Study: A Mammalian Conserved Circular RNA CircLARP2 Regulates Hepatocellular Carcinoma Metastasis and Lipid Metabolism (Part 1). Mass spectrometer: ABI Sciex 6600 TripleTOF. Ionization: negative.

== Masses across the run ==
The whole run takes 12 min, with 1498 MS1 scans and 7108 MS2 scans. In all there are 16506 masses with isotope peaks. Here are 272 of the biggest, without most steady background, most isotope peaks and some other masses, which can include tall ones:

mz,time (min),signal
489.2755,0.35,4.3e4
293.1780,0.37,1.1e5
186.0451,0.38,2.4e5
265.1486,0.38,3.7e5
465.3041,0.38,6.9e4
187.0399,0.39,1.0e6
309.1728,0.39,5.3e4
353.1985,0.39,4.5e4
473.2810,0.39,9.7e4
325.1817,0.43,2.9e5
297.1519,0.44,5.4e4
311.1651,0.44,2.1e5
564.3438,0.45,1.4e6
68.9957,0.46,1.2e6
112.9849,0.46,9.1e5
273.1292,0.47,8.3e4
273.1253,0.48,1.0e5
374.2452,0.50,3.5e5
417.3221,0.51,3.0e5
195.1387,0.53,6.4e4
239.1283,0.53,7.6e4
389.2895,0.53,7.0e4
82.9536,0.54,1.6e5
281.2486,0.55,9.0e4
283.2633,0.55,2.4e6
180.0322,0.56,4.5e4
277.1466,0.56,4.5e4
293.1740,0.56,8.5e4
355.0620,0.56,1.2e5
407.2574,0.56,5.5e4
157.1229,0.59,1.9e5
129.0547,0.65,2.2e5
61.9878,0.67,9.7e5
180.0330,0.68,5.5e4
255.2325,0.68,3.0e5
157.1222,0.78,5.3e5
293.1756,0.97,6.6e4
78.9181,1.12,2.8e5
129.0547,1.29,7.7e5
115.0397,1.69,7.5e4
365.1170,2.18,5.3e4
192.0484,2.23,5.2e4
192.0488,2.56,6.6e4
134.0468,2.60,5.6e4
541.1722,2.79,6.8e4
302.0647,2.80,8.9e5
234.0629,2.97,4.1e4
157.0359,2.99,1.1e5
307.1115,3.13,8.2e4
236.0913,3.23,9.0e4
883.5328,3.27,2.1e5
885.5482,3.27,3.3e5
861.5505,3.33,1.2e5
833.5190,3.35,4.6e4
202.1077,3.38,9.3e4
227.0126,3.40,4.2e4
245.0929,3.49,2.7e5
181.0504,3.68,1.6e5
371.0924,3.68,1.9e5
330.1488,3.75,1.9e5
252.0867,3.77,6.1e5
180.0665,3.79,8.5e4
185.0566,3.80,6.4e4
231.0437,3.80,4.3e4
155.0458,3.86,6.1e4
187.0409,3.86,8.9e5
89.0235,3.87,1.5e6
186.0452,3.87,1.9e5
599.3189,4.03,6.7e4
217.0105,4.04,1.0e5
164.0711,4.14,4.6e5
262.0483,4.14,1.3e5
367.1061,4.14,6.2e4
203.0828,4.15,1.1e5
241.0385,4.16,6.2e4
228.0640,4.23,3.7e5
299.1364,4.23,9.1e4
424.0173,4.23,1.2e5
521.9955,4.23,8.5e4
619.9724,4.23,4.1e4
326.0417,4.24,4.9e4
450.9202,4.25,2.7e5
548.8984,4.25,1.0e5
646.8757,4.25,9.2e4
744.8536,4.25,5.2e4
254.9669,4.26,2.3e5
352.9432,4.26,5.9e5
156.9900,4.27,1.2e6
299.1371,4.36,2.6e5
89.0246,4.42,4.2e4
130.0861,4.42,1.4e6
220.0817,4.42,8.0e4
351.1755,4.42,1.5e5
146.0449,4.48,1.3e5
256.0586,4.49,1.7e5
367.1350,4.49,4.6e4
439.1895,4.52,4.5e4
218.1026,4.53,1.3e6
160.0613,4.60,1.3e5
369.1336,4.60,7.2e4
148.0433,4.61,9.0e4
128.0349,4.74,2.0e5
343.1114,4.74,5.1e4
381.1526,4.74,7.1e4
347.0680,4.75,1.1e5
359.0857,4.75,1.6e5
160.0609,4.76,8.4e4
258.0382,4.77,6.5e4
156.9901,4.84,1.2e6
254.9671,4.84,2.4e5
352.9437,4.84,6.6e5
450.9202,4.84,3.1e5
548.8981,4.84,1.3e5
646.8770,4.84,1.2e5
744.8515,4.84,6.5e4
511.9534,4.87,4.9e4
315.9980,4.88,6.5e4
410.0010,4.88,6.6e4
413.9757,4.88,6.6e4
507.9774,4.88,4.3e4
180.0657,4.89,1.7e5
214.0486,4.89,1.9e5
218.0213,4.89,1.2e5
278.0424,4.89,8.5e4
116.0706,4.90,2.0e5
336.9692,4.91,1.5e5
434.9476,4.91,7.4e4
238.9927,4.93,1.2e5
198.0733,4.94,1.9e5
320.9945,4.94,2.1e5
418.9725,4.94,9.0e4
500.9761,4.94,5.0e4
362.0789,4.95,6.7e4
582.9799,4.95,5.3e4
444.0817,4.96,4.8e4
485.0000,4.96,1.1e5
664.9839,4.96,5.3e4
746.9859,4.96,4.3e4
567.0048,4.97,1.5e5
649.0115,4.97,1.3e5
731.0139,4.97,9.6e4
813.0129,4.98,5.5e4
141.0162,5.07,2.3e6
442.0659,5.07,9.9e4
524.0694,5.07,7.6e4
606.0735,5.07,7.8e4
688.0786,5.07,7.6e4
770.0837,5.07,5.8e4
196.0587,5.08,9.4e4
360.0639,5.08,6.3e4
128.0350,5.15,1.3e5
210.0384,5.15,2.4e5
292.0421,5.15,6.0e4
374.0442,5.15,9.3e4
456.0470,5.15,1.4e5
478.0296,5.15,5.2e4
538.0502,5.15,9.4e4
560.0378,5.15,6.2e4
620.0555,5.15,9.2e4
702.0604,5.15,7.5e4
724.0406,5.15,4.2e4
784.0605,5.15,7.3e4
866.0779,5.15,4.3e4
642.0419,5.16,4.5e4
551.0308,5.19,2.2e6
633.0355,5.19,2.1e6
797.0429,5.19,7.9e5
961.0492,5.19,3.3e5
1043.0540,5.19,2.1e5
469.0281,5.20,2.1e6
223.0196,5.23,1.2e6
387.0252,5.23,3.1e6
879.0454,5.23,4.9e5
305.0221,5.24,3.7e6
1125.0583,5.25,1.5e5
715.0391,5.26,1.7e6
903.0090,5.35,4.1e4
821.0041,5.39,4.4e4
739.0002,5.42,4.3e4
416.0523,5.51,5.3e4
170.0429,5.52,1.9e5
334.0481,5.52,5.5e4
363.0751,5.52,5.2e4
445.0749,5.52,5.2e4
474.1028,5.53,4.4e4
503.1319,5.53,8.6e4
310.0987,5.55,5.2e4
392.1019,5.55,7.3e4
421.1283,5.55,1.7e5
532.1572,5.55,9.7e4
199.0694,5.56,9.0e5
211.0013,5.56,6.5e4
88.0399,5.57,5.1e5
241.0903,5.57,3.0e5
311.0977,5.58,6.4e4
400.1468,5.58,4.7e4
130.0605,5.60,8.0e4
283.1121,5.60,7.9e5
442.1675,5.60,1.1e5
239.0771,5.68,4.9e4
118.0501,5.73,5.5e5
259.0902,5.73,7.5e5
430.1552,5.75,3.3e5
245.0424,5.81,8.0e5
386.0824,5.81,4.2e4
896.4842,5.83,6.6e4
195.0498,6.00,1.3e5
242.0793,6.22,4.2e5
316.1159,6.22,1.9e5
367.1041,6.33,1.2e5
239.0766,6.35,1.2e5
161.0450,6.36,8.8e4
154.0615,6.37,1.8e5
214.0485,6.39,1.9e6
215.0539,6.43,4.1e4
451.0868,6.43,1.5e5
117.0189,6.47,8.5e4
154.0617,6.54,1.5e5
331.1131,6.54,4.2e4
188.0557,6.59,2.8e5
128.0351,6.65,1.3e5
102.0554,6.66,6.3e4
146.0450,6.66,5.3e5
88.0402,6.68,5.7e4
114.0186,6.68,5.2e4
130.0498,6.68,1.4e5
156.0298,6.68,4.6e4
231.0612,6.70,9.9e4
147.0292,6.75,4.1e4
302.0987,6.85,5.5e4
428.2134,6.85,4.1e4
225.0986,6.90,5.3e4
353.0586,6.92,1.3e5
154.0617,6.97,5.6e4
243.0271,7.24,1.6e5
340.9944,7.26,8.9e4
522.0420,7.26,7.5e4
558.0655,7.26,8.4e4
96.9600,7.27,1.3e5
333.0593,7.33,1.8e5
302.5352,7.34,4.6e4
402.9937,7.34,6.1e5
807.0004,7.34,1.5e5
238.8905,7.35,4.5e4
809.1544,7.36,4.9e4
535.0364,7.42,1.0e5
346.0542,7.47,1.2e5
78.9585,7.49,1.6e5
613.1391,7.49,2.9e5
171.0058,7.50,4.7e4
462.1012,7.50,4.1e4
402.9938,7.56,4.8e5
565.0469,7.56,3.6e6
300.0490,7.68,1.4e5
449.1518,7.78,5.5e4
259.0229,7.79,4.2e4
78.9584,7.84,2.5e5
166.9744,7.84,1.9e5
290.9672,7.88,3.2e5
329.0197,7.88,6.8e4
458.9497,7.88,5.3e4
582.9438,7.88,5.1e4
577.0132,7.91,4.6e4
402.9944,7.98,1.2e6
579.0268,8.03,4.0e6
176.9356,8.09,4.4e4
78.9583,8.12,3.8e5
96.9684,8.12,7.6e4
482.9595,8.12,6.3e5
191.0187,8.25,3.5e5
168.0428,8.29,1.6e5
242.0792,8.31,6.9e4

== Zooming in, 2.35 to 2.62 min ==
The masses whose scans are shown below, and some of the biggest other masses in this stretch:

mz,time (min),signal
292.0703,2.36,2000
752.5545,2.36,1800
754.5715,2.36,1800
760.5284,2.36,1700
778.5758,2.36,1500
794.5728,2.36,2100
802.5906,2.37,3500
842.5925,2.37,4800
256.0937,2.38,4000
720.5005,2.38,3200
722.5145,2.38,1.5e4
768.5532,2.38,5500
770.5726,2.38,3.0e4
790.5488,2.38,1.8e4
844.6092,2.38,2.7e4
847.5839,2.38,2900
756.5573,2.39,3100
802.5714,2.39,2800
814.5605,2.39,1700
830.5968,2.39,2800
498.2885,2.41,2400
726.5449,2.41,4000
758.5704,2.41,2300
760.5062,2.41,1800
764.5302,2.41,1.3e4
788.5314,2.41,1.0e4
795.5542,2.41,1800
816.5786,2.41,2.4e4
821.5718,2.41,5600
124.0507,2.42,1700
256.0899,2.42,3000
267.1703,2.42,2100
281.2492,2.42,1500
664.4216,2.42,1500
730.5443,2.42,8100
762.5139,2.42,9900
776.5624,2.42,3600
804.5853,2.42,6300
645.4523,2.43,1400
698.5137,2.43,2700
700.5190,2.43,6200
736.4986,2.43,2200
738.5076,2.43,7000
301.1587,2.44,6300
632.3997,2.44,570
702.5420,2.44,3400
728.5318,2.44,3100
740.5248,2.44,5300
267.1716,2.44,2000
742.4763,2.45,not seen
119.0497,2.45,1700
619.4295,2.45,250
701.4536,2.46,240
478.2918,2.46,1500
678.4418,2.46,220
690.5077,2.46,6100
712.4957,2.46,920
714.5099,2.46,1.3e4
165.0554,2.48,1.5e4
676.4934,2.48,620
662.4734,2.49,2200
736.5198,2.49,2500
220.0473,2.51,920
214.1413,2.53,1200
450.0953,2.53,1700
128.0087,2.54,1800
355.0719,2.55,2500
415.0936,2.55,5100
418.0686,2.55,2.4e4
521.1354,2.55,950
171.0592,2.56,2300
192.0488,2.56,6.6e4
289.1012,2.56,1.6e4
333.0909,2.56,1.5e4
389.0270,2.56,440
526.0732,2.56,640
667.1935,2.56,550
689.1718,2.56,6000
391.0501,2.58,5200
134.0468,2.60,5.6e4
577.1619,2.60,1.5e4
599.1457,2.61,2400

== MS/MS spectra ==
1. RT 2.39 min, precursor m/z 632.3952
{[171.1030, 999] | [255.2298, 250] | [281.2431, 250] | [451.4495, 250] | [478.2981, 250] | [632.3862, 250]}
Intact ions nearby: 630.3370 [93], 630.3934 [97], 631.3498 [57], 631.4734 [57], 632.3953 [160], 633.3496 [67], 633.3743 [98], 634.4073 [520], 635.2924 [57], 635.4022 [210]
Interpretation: Tentative composition C32H59NO9P-.
Fragment ions:
632.3862: C32H59NO9P- (precursor)
451.4495: C30H59O2-
171.1030: C9H15O3-

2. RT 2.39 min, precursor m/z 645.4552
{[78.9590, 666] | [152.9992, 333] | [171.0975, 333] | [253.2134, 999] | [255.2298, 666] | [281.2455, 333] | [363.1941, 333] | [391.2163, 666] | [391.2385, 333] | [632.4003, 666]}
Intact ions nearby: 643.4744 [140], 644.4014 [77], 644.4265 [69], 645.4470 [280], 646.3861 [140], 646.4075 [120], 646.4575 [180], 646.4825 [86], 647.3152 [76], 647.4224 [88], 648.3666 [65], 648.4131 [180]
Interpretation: Tentative composition C35H66O8P-. Some main peaks are unassigned, so the spectrum may be mixed.

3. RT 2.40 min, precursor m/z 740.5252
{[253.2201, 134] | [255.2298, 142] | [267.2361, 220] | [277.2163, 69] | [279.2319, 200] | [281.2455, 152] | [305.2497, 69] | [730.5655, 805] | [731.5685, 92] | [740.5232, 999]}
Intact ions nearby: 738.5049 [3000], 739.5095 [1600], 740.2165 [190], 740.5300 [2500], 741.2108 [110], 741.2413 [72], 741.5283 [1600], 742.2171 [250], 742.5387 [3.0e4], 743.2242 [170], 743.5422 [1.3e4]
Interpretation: Tentative composition C41H75NO8P-. Some main peaks are unassigned, so the spectrum may be mixed.

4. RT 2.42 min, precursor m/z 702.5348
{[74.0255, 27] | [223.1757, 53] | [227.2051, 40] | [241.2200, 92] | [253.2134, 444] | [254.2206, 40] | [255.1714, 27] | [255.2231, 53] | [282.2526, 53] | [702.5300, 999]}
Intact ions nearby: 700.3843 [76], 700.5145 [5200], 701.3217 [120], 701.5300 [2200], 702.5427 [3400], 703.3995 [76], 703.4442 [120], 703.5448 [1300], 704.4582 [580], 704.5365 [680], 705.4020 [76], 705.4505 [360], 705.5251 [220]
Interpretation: Ion formula C39H75NO7P-; adduct and structure open. The selected precursor is its M+2 isotope peak.

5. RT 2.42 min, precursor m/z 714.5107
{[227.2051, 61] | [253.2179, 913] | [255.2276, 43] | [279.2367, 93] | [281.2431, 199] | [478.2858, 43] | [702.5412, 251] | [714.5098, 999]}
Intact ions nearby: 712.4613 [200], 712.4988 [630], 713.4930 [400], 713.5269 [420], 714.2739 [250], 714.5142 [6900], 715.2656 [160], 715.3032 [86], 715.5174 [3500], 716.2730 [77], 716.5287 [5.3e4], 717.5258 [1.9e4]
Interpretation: Ion C39H73NO8P-, likely [M-H]- of C39H74NO8P; structure open. Estimated probability 0.93. Likely class: Glycerophospholipids. This scan alone may not settle the call.
Fragment ions:
714.5098: C39H73NO8P- (precursor)
253.2179: C16H29O2-

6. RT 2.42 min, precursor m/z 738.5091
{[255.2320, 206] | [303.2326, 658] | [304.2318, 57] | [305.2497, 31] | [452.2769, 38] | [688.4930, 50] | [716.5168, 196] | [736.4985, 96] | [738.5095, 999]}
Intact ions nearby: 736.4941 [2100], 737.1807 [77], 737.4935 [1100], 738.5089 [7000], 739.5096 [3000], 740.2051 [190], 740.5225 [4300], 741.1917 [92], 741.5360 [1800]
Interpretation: Ion C41H73NO8P-, likely [M-H]- of C41H74NO8P; structure open. Estimated probability 0.96. Likely class: Glycerophospholipids.
Fragment ions:
738.5095: C41H73NO8P- (precursor)
688.4930: C37H71NO8P- loss of C4H2
452.2769: C21H43NO7P-
305.2497: C20H33O2-
303.2326: C20H31O2-
255.2320: C16H31O2-

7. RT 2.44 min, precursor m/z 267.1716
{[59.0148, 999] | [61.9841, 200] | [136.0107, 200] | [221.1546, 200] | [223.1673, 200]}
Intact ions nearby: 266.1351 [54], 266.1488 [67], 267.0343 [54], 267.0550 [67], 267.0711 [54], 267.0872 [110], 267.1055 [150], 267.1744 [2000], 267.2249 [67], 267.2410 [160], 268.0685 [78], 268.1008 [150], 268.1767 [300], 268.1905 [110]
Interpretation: By mass alone: 59.0148 C2H3O2-. Candidate ion formulas, none certain: C14H23N2O3- 0.33. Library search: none.

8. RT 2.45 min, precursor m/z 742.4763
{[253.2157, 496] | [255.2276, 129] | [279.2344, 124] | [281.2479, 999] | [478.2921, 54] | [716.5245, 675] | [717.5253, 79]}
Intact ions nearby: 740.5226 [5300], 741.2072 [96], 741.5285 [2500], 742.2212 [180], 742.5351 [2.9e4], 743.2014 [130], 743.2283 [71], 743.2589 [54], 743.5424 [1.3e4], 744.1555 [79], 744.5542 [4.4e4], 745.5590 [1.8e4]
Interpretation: Tentatively the lipid PE O-36:6 (C41H72NO7P, [M+Na-2H]-). Another ion of the same compound would help confirm this. Estimated probability 0.52.
Fragment ions:
279.2344: C18H31O2-

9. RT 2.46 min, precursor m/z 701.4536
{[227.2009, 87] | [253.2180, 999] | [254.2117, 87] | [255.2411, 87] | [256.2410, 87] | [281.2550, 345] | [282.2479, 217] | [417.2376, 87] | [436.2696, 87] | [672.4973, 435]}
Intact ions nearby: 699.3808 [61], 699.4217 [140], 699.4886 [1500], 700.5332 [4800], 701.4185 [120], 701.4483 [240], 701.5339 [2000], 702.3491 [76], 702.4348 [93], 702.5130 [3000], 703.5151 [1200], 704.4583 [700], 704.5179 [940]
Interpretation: Tentatively the lipid PA O-36:5 (C39H69O7P, [M+Na-2H]-). Another ion of the same compound would help confirm this. Estimated probability 0.51. The spectrum may be mixed.
Fragment ions:
253.2180: C16H29O2-
227.2009: C14H27O2-

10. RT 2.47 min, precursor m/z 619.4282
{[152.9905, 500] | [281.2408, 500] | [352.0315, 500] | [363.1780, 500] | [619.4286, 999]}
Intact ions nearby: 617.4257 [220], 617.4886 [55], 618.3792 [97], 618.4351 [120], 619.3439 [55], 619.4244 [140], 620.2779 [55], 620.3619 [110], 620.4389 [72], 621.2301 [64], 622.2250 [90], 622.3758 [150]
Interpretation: Tentatively the lipid PA 30:0 (C33H65O8P, [M-H]-). This scan alone may not settle the call. Estimated probability 0.53. The spectrum may be mixed.

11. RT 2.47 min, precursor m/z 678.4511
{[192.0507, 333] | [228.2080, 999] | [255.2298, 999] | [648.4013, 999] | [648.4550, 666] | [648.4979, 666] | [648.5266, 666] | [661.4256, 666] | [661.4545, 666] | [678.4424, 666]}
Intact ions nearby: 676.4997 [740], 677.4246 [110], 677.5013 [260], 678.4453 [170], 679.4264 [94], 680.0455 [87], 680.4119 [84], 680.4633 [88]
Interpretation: Tentative composition C35H67NO9P-. The selected precursor is its M+2 isotope peak. The spectrum may be mixed.

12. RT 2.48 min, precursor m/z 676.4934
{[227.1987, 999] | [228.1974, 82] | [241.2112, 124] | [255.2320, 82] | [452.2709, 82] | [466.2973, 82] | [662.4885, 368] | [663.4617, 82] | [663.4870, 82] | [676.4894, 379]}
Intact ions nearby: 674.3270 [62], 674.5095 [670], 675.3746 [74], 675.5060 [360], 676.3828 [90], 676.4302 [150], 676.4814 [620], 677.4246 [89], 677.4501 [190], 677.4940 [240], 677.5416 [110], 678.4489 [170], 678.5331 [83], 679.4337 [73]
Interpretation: Ion formula C36H71NO8P-; adduct and structure open.

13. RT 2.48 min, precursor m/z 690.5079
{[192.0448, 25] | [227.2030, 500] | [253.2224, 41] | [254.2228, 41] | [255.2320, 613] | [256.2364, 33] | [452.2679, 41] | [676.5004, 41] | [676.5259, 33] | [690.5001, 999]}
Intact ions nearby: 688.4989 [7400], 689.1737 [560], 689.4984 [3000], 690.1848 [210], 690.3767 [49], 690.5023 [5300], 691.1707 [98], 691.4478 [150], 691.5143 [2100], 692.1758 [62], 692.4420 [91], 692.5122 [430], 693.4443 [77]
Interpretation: [M-H]- of C37H74NO8P. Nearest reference: PE 16:0_16:0; the fit is partial. The spectrum gives chain length, not branching or attachment site. (phosphatidylethanolamine).
Fragment ions:
690.5001: C37H73NO8P- (precursor)
255.2320: C16H31O2-
227.2030: C14H27O2-

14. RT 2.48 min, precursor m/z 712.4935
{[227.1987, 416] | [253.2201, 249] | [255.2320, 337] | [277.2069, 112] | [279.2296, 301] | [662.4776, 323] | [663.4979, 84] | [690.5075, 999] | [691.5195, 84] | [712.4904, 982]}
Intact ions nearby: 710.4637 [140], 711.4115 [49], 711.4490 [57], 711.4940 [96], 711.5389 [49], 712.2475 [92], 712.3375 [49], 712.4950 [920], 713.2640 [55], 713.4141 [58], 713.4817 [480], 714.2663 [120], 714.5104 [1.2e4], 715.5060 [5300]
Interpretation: Ion formula C39H71NO8P-; adduct and structure open. This scan alone may not settle the call. Some main peaks are unassigned, so the spectrum may be mixed.

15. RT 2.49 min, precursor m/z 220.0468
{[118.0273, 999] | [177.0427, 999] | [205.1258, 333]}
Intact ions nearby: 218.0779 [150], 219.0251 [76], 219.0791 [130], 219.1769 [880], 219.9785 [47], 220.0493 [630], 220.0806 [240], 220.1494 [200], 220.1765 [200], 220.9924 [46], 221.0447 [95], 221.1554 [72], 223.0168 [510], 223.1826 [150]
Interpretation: Tentative composition C8H6N5O3-. Estimated probability 0.70. The spectrum may be mixed.
Structure candidates for C8H7N5O3 [M-H]-, most likely first:
NC(=O)NN=Cc1ccc2no[n+]([O-])c2c1: 9%
(1,4-dioxido-1,2,4-benzotriazine-1,4-diium-3-yl)urea, NC(=O)Nc1n[n+]([O-])c2ccccc2[n+]1[O-] (in silico): 4%
other: 87%
Fragment ions:
177.0427: C7H5N4O2- loss of HNCO

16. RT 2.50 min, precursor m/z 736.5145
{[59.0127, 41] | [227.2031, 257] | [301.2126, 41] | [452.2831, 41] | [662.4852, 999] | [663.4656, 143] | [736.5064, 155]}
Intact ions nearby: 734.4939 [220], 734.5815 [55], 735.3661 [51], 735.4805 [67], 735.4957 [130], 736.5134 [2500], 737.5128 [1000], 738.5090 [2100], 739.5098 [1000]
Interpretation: Ion formula C38H75NO10P-; adduct and structure open.

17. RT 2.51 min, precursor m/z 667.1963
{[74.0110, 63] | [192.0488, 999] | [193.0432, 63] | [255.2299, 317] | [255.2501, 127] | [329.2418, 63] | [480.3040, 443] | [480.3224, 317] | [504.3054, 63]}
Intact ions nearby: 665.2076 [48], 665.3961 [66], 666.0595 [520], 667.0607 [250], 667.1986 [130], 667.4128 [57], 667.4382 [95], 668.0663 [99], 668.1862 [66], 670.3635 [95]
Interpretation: Ion formula C32H35N4O8S2-; adduct and structure open. This scan alone may not settle the call. The spectrum may be mixed.

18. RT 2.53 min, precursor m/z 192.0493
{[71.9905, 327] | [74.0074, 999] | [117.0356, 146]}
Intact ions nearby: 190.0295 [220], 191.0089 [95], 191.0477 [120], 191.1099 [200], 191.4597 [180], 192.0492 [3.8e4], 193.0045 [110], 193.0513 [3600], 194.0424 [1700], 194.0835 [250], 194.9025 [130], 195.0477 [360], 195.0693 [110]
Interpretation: Ion formula C10H10NOS-; adduct and structure open. Estimated probability 0.99. Likely class: Benzene and substituted derivatives.
Fragment ions:
117.0356: C8H5O- loss of C2H5NS
74.0074: C2H4NS-
71.9905: C2H2NS-

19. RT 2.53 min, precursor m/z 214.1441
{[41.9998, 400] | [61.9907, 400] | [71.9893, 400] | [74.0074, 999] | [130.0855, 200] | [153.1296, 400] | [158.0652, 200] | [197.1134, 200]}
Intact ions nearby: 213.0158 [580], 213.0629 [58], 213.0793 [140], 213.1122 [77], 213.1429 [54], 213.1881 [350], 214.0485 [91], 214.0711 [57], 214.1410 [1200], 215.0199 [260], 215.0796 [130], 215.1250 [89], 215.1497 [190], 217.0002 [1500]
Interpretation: Tentative composition C11H20NO3-. This scan alone may not settle the call. Some main peaks are unassigned, so the spectrum may be mixed.

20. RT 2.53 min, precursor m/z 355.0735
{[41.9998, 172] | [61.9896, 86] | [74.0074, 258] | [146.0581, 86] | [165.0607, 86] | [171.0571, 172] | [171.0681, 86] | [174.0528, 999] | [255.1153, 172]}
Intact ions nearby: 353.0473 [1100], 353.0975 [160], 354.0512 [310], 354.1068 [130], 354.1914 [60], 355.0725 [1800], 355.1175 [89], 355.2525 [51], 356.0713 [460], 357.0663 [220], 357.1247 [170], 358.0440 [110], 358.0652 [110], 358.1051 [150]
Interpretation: [M+Na-2H]- of C16H18N2O4S; probably Penicillin G, CC1(C)SC2C(NC(=O)Cc3ccccc3)C(=O)N2C1C(=O)O or a near isomer. Estimated probability 0.84. Likely class: Peptidomimetics. Another ion of the same compound would help confirm this.
Fragment ions:
255.1153: C15H15N2O2- loss of CHNaO2S
174.0528: C8H9NNaO2-
146.0581: C7H9NNaO-
74.0074: C2H4NS-
41.9998: CNO-

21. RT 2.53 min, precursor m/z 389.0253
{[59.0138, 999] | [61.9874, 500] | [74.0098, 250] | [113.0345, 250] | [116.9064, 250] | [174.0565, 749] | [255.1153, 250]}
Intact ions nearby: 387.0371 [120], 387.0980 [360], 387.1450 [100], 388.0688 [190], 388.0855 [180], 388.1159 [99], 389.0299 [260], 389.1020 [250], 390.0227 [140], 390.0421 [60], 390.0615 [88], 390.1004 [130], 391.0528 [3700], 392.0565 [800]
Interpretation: By mass alone: 113.0345 C4H5N2O2-, 59.0138 C2H3O2-. Candidate ion formulas, none certain: C10H10N6O9P- 0.32; C16H9N2O10- 0.25. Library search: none.

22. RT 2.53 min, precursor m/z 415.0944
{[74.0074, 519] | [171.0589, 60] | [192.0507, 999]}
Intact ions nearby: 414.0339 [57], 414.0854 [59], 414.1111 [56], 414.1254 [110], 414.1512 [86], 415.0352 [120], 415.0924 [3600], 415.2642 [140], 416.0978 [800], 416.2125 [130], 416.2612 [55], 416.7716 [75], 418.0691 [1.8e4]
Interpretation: Comes out with scan 20, and together they fit one molecule, C16H18N2O4S, as [M+Na-2H]- there and [M-H+CH3COONa]- here. Without that clue: Candidate ion formulas, none certain: C18H18F3N2O4S- 0.13; C15H19N4O8S- 0.08. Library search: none.

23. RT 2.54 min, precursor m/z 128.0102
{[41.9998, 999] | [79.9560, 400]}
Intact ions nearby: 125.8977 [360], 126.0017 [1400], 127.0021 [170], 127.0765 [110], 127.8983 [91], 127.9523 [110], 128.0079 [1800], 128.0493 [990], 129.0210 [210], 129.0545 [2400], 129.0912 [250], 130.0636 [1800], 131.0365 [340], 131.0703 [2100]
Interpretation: Tentative composition C3H2N3O3-. Estimated probability 0.78.
Fragment ions:
41.9998: CNO- loss of C2H2N2O2

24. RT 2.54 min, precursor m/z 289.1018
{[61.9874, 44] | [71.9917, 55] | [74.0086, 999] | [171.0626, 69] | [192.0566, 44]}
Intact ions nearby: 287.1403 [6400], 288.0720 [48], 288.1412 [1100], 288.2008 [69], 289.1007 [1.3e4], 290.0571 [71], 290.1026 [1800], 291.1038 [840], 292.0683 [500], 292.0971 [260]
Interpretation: Ion C15H17N2O2S-, likely [M-H]- of C15H18N2O2S; structure open. Some main peaks are unassigned, so the spectrum may be mixed.

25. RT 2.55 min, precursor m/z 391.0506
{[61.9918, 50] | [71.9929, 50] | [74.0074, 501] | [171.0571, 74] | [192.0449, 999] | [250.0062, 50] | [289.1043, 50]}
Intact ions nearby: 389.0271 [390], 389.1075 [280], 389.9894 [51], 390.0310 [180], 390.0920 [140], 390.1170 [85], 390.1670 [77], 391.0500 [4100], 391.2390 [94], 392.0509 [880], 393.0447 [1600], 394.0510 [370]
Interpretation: Candidate ion formulas, none certain: C18H16ClN2O4S- 0.15. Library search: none.

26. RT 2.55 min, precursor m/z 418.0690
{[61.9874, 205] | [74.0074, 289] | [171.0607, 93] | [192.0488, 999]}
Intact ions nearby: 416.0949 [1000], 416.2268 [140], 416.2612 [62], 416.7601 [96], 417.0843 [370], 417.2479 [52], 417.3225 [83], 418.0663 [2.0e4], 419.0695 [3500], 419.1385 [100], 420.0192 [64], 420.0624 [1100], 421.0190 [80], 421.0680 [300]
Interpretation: Candidate ion formulas, none certain: C16H15F3N3O5S- 0.35. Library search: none.

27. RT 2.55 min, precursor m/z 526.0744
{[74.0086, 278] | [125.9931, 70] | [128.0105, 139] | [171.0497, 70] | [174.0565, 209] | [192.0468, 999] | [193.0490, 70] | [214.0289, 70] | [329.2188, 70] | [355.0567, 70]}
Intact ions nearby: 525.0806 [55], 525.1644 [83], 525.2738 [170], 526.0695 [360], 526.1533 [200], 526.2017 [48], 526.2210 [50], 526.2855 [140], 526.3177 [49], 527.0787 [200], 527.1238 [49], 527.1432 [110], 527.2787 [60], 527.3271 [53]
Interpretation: No confident formula. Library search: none. The spectrum may be mixed.

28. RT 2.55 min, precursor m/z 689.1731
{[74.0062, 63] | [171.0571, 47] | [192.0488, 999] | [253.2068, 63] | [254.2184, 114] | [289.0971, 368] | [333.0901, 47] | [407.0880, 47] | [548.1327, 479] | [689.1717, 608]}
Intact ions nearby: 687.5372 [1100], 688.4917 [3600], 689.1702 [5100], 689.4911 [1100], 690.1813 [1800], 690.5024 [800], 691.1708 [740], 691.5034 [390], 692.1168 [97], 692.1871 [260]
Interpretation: Ion formula C32H34N4NaO8S2-; adduct and structure open. Another ion of the same compound would help confirm this. Estimated probability 0.95.
Fragment ions:
689.1717: C32H34N4NaO8S2- (precursor)
74.0062: C2H4NS-

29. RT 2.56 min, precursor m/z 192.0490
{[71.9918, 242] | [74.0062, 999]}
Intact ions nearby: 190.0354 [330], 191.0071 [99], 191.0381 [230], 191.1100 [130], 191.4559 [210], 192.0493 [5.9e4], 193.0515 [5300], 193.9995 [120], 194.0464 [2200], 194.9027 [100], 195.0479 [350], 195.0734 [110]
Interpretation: Ion C10H10NOS-, likely [M-H]- of C10H11NOS; structure open. Estimated probability 0.97. Likely class: Benzene and substituted derivatives.
Structure candidates for C10H11NOS [M-H]-, most likely first:
N-ethanethioyl-2-phenylacetamide, CC(=S)NC(=O)Cc1ccccc1: 20%
O=C(Cc1ccccc1)NC=CS (in silico): 10%
other: 70%
Fragment ions:
74.0062: C2H4NS-
71.9918: C2H2NS-

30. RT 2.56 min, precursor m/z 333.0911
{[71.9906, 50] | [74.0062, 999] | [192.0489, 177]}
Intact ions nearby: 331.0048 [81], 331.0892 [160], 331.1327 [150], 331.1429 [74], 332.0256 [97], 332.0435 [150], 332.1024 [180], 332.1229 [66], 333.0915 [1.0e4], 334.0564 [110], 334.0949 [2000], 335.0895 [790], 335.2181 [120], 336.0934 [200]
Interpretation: Appears at about the same time as scan 20, and together they fit one molecule, C16H18N2O4S, as [M+Na-2H]- there and [M-H]- here. Neutral formula C16H18N2O4S ([M-H]-); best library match Penicillin G, SMILES CC1(C)SC2C(N=C(O)Cc3ccccc3)C(=O)N2C1C(=O)O. No standard was run, so an isomer is possible. (Organic acids and derivatives > Carboxylic acids and derivatives).
Fragment ions:
192.0489: C10H10NOS-
74.0062: C2H4NS-
71.9906: C2H2NS-

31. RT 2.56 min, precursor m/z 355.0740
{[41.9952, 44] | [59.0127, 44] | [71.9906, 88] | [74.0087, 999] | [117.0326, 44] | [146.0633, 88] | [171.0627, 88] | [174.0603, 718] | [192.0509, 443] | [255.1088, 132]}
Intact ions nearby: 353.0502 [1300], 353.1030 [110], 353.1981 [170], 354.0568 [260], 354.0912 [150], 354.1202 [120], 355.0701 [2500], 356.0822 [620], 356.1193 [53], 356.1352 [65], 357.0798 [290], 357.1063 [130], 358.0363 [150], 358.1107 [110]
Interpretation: Ion formula C16H16N2NaO4S-; adduct and structure open. Estimated probability 0.96. Likely class: Peptidomimetics. Another ion of the same compound would help confirm this.
Fragment ions:
174.0603: C7H12NO2S-
146.0633: C6H12NOS-
117.0326: C6H6NaO-
71.9906: C2H2NS-
59.0127: C2H3O2-

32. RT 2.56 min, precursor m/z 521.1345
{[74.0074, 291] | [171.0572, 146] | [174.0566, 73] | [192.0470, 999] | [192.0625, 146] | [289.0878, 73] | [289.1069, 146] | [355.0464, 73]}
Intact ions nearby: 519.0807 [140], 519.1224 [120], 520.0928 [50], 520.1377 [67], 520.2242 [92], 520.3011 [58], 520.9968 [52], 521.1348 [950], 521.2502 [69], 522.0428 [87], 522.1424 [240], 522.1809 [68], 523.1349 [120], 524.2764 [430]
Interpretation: Candidate ion formulas, none certain: C22H25N4O9S- 0.12. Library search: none.

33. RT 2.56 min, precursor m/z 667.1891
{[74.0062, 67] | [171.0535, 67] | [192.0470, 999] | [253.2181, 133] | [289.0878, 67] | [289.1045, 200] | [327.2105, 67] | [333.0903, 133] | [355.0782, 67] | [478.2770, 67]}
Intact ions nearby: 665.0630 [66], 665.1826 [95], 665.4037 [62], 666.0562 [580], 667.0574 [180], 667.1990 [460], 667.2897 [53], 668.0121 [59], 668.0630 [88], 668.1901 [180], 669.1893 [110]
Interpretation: Ion formula C32H35N4O8S2-; adduct and structure open. Estimated probability 0.98. Likely class: Peptidomimetics.
Fragment ions:
74.0062: C2H4NS-

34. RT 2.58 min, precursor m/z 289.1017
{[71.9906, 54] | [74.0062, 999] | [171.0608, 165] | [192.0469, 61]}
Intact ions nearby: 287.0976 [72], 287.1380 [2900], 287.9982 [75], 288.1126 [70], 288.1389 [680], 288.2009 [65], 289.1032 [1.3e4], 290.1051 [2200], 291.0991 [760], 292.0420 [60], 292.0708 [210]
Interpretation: Ion C15H17N2O2S-, likely [M-H]- of C15H18N2O2S; structure open. Estimated probability 0.99.
Structure candidates for C15H18N2O2S [M-H]-, most likely first:
CC1(C)CN2C(=O)C(NC(=O)Cc3ccccc3)C2S1 (in silico): 20%
other: 80%
Fragment ions:
171.0608: C7H11N2OS-
74.0062: C2H4NS-
71.9906: C2H2NS-

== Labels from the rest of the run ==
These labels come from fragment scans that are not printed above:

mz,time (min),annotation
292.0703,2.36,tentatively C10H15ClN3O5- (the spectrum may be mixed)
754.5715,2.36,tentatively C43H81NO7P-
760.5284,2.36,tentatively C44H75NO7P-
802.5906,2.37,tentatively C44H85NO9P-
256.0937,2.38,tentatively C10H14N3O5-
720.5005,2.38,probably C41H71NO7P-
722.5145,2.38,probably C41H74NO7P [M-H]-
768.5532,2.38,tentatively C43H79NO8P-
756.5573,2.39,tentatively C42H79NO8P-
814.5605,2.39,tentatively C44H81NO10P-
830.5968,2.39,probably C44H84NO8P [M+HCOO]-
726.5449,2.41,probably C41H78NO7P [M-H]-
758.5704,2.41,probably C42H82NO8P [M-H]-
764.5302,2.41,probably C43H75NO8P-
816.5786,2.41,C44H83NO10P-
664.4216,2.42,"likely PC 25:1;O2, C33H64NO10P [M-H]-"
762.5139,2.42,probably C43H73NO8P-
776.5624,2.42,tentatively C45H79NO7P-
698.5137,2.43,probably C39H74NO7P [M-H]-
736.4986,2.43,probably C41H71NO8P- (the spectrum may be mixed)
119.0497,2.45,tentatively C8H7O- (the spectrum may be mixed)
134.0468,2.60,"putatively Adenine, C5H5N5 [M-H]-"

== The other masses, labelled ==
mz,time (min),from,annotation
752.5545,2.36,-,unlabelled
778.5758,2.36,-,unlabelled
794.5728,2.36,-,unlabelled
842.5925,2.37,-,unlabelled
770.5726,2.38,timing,probably [M-H]- of the molecule that gives 816.5786 (C43H82NO8P)
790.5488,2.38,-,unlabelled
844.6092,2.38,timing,probably [M+CH3COO]- of the molecule that gives 830.5968 (C44H84NO8P)
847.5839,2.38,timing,probably [M+NO3]- of the molecule that gives 830.5968 (C44H84NO8P)
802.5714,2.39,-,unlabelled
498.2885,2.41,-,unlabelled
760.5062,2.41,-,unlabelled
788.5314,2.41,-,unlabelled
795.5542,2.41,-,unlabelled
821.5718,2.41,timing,probably [M+NO3]- of the molecule that gives 758.5704 (C42H82NO8P)
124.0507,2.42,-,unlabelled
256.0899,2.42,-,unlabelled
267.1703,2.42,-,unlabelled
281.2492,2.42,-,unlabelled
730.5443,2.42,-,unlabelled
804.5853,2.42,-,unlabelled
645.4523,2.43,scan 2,tentatively C35H66O8P- (the spectrum may be mixed)
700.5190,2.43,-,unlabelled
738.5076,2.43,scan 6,probably C41H74NO8P [M-H]-
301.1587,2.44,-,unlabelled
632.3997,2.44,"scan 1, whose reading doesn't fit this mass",unlabelled
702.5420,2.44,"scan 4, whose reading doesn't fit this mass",unlabelled
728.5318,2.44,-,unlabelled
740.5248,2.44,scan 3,tentatively C41H75NO8P- (the spectrum may be mixed)
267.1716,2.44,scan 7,unlabelled
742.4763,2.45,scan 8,"tentatively PE O-36:6, C41H72NO7P [M+Na-2H]- (not in the survey scan, so doubtful)"
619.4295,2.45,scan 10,"tentatively PA 30:0, C33H65O8P [M-H]- (the spectrum may be mixed)"
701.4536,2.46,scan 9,"tentatively PA O-36:5, C39H69O7P [M+Na-2H]- (the spectrum may be mixed)"
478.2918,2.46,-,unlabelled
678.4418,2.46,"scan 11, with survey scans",probably an isotope peak of 676.4491
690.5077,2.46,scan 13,"tentatively PE 16:0_16:0 or an isomer, C37H74NO8P [M-H]-"
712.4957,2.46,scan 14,probably C39H71NO8P- (the spectrum may be mixed)
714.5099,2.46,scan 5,probably C39H74NO8P [M-H]-
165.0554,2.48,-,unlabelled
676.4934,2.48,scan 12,probably C36H71NO8P-
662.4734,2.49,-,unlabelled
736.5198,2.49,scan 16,probably C38H75NO10P-
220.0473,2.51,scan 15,tentatively C8H6N5O3- (the spectrum may be mixed)
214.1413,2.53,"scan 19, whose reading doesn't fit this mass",unlabelled
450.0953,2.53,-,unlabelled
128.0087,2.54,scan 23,tentatively C3H2N3O3-
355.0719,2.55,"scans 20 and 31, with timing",probably [M+Na-2H]- of the molecule that gives 333.0909 (putatively Penicillin G)
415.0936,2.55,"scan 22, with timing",probably [M-H+CH3COONa]- of the molecule that gives 333.0909 (putatively Penicillin G)
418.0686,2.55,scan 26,unlabelled
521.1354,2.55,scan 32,unlabelled
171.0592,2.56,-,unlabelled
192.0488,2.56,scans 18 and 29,probably C10H11NOS [M-H]-
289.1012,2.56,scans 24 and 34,probably C15H18N2O2S [M-H]- (the spectrum may be mixed)
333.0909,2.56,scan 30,"putatively Penicillin G, C16H18N2O4S [M-H]-"
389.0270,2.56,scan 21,unlabelled
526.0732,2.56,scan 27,unlabelled
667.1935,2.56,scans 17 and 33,probably C32H35N4O8S2- (the spectrum may be mixed)
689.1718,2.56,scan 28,probably C32H34N4NaO8S2-
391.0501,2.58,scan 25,unlabelled
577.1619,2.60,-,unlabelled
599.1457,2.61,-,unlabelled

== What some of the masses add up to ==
- At 2.39 min, 3 masses probably come from one molecule, C44H84NO8P: 830.5968 [M+HCOO]-, 844.6092 [M+CH3COO]- and 847.5839 [M+NO3]-.
- At 2.41 min, 2 masses probably come from one molecule, C42H82NO8P: 758.5704 [M-H]- and 821.5718 [M+NO3]-.
- At 2.41 min, 2 masses probably come from one molecule, C43H82NO8P: 816.5786 [M+HCOO]- and 770.5726 [M-H]-.
- At 2.56 min, 3 masses probably come from one molecule, putatively Penicillin G (C16H18N2O4S): 333.0909 [M-H]-, 355.0719 [M+Na-2H]- and 415.0936 [M-H+CH3COONa]-.